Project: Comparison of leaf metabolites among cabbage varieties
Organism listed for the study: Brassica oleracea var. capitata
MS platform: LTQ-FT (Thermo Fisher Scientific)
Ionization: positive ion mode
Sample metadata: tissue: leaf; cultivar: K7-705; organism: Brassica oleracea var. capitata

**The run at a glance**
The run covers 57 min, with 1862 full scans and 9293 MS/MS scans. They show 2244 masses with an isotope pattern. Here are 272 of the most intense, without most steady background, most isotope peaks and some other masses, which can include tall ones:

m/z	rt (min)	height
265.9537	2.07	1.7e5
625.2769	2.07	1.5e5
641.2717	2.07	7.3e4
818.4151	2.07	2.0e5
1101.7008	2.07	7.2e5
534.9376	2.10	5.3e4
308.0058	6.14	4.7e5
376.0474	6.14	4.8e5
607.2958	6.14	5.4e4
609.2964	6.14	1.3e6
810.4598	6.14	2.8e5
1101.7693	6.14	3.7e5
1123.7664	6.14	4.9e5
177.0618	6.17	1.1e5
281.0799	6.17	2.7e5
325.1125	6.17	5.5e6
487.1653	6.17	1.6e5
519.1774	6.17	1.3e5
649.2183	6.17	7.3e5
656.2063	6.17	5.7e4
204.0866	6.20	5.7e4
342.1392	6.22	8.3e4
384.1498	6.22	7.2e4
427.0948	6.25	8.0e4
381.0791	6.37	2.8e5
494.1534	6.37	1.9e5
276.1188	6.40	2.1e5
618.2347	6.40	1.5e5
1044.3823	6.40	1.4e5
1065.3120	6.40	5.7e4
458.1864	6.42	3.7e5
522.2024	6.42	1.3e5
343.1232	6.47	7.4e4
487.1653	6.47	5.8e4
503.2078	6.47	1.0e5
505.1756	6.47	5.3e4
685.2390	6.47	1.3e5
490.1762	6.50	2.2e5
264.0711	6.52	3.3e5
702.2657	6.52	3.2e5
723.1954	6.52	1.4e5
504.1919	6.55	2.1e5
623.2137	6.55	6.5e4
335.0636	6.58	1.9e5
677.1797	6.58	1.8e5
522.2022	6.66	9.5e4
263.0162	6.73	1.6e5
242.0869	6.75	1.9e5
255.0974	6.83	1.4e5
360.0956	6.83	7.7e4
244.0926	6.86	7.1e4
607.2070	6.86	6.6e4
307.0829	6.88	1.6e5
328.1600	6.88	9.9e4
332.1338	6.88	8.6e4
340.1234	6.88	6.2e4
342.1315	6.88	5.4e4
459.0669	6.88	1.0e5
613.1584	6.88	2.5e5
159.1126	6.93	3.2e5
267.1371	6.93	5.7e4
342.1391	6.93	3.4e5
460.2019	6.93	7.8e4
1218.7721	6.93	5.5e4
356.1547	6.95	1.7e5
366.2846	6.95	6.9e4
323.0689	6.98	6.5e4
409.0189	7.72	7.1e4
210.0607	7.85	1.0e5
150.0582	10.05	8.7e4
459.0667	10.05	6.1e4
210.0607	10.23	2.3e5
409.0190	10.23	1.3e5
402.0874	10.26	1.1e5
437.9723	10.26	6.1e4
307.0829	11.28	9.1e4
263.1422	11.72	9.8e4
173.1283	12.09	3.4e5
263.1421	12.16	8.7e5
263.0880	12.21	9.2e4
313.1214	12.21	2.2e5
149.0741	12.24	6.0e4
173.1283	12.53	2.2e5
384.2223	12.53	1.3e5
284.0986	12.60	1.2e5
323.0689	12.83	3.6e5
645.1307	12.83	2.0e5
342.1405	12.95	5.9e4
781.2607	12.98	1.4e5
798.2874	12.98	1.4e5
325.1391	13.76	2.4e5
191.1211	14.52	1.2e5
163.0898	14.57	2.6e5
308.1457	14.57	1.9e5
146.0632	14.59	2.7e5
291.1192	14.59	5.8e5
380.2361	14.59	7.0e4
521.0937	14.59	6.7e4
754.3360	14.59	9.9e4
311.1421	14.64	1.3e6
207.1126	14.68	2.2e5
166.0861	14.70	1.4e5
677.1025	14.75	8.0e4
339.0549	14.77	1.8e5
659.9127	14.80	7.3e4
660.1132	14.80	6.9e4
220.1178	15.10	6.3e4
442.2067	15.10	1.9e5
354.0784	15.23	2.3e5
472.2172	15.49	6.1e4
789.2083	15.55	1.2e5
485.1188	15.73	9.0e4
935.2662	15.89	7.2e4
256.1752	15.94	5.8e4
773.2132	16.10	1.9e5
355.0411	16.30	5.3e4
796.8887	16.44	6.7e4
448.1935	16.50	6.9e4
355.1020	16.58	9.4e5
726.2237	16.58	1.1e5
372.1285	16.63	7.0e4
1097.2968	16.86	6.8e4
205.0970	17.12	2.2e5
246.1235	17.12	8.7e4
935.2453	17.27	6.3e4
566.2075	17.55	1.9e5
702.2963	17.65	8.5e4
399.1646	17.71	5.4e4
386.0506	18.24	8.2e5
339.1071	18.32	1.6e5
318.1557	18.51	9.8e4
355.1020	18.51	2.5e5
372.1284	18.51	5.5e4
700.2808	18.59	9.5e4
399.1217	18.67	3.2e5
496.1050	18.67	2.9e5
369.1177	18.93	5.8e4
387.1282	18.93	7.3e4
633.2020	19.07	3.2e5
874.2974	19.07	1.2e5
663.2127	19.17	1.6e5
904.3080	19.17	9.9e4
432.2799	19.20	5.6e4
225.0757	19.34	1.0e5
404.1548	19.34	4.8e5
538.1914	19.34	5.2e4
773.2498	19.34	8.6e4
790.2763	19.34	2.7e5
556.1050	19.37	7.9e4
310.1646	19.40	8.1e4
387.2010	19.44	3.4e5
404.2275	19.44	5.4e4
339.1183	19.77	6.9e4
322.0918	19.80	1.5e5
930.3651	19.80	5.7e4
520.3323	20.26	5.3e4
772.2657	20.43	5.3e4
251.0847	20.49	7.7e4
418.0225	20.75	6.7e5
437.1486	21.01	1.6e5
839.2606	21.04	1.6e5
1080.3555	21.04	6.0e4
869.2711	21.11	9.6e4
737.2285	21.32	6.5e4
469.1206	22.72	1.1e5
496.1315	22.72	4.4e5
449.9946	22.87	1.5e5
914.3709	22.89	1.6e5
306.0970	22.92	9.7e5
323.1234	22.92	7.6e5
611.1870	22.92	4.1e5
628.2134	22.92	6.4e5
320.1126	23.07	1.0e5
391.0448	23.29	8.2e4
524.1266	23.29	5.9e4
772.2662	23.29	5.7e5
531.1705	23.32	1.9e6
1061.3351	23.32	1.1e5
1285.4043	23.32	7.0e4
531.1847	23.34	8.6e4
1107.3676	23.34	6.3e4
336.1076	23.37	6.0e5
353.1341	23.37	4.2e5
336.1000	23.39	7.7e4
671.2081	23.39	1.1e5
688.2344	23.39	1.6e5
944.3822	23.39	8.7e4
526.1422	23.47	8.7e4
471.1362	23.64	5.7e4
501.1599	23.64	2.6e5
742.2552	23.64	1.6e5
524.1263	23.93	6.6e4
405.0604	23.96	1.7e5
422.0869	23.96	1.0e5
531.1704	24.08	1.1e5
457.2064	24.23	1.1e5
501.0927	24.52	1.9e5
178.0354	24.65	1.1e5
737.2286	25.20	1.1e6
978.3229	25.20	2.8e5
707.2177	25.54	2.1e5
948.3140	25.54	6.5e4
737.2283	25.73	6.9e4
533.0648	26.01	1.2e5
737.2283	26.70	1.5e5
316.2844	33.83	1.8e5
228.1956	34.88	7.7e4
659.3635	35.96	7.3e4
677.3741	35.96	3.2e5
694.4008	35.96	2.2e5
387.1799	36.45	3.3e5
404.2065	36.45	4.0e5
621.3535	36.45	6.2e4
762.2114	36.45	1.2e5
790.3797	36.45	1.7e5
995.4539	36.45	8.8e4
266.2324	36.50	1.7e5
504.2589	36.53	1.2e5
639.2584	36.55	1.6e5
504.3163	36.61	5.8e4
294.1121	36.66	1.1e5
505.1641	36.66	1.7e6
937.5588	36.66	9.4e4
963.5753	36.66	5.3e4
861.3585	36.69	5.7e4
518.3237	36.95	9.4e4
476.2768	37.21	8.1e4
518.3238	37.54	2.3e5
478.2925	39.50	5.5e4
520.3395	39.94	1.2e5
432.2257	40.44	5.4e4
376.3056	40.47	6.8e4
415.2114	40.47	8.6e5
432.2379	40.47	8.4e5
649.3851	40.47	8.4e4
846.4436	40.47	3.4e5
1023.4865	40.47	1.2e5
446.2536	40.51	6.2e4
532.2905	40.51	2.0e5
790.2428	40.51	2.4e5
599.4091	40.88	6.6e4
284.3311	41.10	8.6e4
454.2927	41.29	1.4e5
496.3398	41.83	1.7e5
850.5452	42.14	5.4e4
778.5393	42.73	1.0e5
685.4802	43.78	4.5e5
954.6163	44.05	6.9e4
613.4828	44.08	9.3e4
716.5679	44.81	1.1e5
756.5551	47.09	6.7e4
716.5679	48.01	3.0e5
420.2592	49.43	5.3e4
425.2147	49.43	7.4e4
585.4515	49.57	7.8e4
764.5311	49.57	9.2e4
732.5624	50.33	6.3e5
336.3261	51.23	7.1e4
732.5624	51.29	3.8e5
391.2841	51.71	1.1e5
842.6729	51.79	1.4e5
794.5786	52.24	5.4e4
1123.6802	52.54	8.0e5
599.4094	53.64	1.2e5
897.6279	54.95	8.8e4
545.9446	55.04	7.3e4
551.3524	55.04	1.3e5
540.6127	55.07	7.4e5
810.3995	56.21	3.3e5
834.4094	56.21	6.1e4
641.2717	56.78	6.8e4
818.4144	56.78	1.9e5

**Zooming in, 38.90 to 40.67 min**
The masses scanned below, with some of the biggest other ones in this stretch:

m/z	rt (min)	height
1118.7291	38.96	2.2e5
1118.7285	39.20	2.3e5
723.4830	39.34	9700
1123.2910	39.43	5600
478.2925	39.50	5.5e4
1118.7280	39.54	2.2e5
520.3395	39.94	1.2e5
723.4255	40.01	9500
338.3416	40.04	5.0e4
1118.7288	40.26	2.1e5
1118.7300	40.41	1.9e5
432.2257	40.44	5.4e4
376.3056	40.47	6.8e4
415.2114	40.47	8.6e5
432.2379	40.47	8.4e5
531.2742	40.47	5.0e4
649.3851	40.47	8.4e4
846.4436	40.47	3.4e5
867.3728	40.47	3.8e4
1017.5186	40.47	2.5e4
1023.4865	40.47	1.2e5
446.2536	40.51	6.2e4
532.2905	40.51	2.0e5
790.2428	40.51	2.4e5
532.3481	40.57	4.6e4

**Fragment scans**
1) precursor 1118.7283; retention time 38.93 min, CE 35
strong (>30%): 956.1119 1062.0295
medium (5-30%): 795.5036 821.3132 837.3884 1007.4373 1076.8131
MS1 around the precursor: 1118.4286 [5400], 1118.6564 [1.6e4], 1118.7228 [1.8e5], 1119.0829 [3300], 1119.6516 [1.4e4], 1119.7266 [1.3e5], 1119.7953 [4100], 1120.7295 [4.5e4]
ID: Tentative composition C60H96N9O11+. This ion alone may not settle the call. Much of the strong signal is not assigned to this ion.

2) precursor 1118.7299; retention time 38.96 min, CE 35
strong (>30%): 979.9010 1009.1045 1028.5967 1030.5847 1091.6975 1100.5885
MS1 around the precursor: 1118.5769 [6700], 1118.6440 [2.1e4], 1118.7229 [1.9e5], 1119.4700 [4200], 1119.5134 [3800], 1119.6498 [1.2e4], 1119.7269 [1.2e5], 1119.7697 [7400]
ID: Tentative composition C60H96N9O11+. This ion alone may not settle the call. Much of the strong signal is not assigned to this ion.

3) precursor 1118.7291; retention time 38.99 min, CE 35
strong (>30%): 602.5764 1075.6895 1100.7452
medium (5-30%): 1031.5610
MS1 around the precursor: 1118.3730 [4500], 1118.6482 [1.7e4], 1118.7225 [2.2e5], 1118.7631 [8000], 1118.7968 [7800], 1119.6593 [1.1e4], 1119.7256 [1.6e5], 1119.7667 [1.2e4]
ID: Tentative composition C60H96N9O11+. This ion alone may not settle the call. Much of the strong signal is not assigned to this ion.

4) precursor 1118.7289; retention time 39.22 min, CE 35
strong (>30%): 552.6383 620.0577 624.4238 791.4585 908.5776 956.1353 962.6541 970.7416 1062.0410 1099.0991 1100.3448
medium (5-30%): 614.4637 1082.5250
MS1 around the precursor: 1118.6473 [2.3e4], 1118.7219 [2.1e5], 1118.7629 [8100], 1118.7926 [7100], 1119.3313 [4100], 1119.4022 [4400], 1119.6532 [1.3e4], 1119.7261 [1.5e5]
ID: Tentative composition C60H96N9O11+. This ion alone may not settle the call. Much of the strong signal is not assigned to this ion.

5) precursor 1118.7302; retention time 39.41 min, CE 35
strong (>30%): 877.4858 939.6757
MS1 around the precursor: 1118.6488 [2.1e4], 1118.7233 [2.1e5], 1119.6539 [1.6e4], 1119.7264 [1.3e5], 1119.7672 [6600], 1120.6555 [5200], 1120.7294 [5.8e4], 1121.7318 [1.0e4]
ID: Tentative composition C60H96N9O11+. This ion alone may not settle the call.
Annotated peaks: 877.4858: C45H65N8O10+

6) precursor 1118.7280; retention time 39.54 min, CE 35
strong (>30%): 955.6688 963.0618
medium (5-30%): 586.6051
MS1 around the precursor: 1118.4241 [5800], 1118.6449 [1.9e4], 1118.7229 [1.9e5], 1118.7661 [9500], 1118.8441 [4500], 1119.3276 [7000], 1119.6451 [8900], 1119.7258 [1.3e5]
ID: Tentative composition C60H96N9O11+. This ion alone may not settle the call. Much of the strong signal is not assigned to this ion.

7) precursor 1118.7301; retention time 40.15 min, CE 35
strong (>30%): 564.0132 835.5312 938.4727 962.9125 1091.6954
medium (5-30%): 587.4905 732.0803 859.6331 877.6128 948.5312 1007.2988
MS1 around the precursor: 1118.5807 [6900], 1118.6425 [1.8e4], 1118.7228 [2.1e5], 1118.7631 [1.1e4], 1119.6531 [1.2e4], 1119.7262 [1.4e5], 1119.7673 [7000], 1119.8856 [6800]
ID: Tentative composition C60H96N9O11+. This ion alone may not settle the call.

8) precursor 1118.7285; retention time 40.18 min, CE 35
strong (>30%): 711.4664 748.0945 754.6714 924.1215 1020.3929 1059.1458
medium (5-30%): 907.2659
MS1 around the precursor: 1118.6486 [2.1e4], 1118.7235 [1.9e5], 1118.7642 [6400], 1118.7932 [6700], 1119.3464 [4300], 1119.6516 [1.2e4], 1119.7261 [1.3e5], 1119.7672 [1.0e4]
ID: Tentative composition C60H96N9O11+. This ion alone may not settle the call. Much of the strong signal is not assigned to this ion.

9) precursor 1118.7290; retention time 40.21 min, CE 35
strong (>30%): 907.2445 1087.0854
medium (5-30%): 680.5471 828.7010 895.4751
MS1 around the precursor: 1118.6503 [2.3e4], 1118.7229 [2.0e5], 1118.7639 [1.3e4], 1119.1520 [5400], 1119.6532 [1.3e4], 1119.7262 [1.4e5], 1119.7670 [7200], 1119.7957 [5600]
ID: Tentative composition C60H96N9O11+. This ion alone may not settle the call. Much of the strong signal is not assigned to this ion.

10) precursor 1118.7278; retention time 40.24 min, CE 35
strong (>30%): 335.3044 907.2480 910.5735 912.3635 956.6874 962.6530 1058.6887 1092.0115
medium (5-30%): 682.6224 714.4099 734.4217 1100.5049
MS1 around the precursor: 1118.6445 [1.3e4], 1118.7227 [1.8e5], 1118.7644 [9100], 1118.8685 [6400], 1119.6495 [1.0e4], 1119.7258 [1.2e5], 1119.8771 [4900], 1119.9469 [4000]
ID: Tentative composition C60H96N9O11+. This ion alone may not settle the call.

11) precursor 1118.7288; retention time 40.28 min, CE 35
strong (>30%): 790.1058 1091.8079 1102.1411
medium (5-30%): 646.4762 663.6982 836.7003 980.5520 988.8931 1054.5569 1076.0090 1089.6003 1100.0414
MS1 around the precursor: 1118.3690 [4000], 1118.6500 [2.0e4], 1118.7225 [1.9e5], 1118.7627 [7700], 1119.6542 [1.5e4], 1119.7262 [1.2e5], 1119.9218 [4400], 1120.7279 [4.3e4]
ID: Tentative composition C60H96N9O11+. This ion alone may not settle the call. Much of the strong signal is not assigned to this ion.

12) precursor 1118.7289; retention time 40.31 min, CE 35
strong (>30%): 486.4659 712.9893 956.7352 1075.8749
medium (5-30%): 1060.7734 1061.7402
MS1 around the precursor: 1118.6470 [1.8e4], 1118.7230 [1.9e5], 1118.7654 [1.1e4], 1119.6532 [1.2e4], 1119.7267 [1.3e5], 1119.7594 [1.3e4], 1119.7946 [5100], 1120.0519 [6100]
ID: Tentative composition C60H96N9O11+. This ion alone may not settle the call.

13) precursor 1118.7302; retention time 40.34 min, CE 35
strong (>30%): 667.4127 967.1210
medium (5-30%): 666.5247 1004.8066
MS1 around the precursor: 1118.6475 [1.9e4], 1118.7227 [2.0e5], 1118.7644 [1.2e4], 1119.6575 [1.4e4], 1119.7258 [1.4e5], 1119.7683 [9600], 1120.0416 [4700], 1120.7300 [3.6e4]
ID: Tentative composition C60H96N9O11+. This ion alone may not settle the call.

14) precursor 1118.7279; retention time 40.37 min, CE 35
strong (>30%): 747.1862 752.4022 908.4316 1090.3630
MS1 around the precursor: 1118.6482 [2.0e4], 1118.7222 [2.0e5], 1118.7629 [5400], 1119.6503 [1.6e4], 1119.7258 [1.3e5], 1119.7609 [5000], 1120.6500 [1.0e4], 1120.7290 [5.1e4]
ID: Tentative composition C60H96N9O11+. This ion alone may not settle the call. Much of the strong signal is not assigned to this ion.

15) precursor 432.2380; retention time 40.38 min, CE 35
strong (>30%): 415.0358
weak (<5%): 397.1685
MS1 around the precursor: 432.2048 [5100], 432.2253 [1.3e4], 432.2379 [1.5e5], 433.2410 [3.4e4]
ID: Tentative composition C24H34NO6+. A better scan would help confirm this. Much of the strong signal is not assigned to this ion.

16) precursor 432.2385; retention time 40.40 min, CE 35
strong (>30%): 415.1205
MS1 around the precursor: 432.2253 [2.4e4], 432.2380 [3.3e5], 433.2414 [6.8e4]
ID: Tentative composition C24H34NO6+. A better scan would help confirm this. Much of the strong signal is not assigned to this ion.

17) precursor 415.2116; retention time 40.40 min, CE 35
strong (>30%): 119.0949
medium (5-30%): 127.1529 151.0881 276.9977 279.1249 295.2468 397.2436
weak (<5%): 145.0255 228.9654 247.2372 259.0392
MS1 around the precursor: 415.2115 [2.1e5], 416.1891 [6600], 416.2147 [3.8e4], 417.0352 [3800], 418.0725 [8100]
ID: Tentative composition C24H31O6+. This ion alone may not settle the call. Much of the strong signal is not assigned to this ion.

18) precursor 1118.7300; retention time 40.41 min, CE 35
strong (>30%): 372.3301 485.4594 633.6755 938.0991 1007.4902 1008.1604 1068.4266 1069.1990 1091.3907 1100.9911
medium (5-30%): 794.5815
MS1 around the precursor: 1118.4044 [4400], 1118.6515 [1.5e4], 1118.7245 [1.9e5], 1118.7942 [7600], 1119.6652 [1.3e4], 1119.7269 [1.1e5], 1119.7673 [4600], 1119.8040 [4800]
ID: Tentative composition C60H96N9O11+. This ion alone may not settle the call. Much of the strong signal is not assigned to this ion.

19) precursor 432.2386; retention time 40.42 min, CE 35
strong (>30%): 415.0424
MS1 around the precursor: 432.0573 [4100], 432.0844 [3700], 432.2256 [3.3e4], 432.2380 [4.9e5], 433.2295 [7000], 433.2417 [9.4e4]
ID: Tentative composition C24H34NO6+. A better scan would help confirm this. Much of the strong signal is not assigned to this ion.

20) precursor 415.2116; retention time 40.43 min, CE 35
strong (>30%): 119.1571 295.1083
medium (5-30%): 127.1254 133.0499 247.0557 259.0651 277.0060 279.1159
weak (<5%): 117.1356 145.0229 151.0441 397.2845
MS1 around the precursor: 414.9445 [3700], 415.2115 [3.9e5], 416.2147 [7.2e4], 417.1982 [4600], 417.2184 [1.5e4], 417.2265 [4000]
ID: Tentative composition C24H31O6+. This ion alone may not settle the call. Much of the strong signal is not assigned to this ion.

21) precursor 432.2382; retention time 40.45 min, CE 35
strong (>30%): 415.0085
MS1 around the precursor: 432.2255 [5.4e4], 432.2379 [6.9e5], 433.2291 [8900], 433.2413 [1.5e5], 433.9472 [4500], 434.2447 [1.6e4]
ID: Tentative composition C24H34NO6+. A better scan would help confirm this. Much of the strong signal is not assigned to this ion.

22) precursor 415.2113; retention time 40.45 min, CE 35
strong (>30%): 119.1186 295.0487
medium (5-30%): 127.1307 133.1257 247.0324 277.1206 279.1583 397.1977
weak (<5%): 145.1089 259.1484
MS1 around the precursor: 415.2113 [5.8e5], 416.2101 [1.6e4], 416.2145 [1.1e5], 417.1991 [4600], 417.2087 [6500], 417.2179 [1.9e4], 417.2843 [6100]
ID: Tentative composition C24H31O6+. This ion alone may not settle the call. Much of the strong signal is not assigned to this ion.

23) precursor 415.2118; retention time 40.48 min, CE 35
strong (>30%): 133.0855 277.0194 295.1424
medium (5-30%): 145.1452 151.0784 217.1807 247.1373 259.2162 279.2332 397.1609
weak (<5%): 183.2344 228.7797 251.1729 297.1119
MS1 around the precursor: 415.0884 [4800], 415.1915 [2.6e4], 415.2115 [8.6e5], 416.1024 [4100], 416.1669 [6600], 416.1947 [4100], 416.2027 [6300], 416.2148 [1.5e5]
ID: Tentative composition C24H31O6+. This ion alone may not settle the call. Much of the strong signal is not assigned to this ion.

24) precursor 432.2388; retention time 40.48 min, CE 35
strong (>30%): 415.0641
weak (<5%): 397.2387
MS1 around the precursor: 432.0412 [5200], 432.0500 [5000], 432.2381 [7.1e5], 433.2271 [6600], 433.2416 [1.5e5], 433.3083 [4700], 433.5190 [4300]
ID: Tentative composition C24H34NO6+. A better scan would help confirm this. Much of the strong signal is not assigned to this ion.

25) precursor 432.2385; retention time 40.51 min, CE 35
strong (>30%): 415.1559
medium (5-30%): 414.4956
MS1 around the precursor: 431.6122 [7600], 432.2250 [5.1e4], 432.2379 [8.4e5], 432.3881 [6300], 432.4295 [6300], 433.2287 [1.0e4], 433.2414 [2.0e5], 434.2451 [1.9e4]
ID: Tentative composition C24H34NO6+. A better scan would help confirm this. Much of the strong signal is not assigned to this ion.

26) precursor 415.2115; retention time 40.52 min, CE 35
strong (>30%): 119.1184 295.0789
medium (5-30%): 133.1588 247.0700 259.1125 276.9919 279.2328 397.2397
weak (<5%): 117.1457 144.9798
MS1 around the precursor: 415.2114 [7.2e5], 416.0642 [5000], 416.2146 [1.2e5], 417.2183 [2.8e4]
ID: Tentative composition C24H31O6+. This ion alone may not settle the call. Much of the strong signal is not assigned to this ion.

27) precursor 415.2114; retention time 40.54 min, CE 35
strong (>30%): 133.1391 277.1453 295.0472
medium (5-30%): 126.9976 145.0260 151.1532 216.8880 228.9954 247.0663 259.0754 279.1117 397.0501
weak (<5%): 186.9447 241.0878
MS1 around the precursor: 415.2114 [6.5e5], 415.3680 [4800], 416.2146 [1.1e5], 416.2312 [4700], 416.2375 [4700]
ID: Tentative composition C24H31O6+. This ion alone may not settle the call. Much of the strong signal is not assigned to this ion.

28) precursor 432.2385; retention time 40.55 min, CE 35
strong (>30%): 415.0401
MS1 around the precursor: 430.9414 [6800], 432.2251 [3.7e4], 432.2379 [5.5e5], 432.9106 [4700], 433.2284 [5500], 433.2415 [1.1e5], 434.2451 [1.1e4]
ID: Tentative composition C24H34NO6+. A better scan would help confirm this. Much of the strong signal is not assigned to this ion.

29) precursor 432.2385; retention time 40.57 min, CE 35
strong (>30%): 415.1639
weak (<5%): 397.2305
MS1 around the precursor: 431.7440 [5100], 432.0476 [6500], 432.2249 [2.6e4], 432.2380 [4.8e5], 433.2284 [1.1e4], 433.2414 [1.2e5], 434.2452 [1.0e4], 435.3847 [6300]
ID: Tentative composition C24H34NO6+. A better scan would help confirm this. Much of the strong signal is not assigned to this ion.

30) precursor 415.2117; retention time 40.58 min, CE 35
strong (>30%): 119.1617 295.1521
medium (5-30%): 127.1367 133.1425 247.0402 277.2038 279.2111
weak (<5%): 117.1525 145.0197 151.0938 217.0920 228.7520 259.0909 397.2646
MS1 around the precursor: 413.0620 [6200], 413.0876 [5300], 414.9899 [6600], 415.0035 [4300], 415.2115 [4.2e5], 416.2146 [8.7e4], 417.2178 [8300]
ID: Tentative composition C24H31O6+. This ion alone may not settle the call. Much of the strong signal is not assigned to this ion.

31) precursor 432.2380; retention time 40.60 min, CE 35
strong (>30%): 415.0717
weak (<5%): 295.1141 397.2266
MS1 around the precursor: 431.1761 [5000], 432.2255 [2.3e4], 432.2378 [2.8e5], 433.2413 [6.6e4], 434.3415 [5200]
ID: Tentative composition C24H34NO6+. A better scan would help confirm this. Much of the strong signal is not assigned to this ion.

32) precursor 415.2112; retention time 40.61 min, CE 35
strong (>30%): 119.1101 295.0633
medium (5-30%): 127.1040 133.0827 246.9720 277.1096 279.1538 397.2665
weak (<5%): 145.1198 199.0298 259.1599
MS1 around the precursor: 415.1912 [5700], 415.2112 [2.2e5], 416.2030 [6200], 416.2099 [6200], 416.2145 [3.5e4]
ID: Tentative composition C24H31O6+. This ion alone may not settle the call. Much of the strong signal is not assigned to this ion.

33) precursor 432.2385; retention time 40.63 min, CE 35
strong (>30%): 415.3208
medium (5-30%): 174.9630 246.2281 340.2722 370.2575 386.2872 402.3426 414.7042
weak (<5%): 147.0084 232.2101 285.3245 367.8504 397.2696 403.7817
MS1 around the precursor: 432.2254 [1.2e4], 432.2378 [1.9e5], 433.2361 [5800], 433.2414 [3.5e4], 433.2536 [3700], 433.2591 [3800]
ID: Tentative composition C24H34NO6+. A better scan would help confirm this. Much of the strong signal is not assigned to this ion.

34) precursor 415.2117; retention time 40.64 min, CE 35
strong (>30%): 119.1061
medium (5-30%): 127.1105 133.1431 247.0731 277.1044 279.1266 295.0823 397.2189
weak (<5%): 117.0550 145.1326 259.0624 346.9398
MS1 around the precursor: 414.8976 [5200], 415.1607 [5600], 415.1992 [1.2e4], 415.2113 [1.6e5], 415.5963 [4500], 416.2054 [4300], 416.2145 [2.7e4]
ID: Tentative composition C24H31O6+. This ion alone may not settle the call.
Annotated peaks: 117.0550: C5H9O3+ | 119.1061: C6H15O2+ | 127.1105: C8H15O+ | 259.0624: C14H11O5+ loss of C10H20O | 277.1044: C15H17O5+ loss of C9H14O

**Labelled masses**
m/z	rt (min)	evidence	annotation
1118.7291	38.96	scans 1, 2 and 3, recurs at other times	tentatively C60H96N9O11+ (the spectrum may be mixed) (perhaps background, or a peak's tail)
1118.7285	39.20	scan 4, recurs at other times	tentatively C60H96N9O11+ (the spectrum may be mixed) (perhaps background, or a peak's tail)
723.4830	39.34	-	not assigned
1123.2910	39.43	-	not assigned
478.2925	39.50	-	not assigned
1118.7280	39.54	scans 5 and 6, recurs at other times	tentatively C60H96N9O11+ (perhaps background, or a peak's tail)
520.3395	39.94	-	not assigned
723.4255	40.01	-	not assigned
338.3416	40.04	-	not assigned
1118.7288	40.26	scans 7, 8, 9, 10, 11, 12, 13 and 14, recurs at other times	tentatively C60H96N9O11+ (perhaps background, or a peak's tail)
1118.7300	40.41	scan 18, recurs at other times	tentatively C60H96N9O11+ (the spectrum may be mixed) (perhaps background, or a peak's tail)
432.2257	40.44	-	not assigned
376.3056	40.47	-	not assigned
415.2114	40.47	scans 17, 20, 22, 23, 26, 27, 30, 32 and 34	tentatively C24H31O6+ (the spectrum may be mixed), which with 846.4436 and 867.3728 fits [M+H]+ of C24H30O6
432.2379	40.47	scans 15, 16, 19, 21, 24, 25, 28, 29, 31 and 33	tentatively C24H34NO6+ (the spectrum may be mixed)
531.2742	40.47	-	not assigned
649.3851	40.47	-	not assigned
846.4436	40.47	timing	probably [2M+NH4]+ of the molecule that gives 415.2114 (tentatively C24H30O6)
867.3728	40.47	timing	probably [2M+K]+ of the molecule that gives 415.2114 (tentatively C24H30O6)
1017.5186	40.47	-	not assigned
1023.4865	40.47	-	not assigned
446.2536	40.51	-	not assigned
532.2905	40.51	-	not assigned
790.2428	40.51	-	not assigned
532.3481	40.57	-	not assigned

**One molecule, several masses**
- At 40.47 min, 3 masses probably come from one molecule, C24H30O6: 415.2114 [M+H]+, 846.4436 [2M+NH4]+ and 867.3728 [2M+K]+.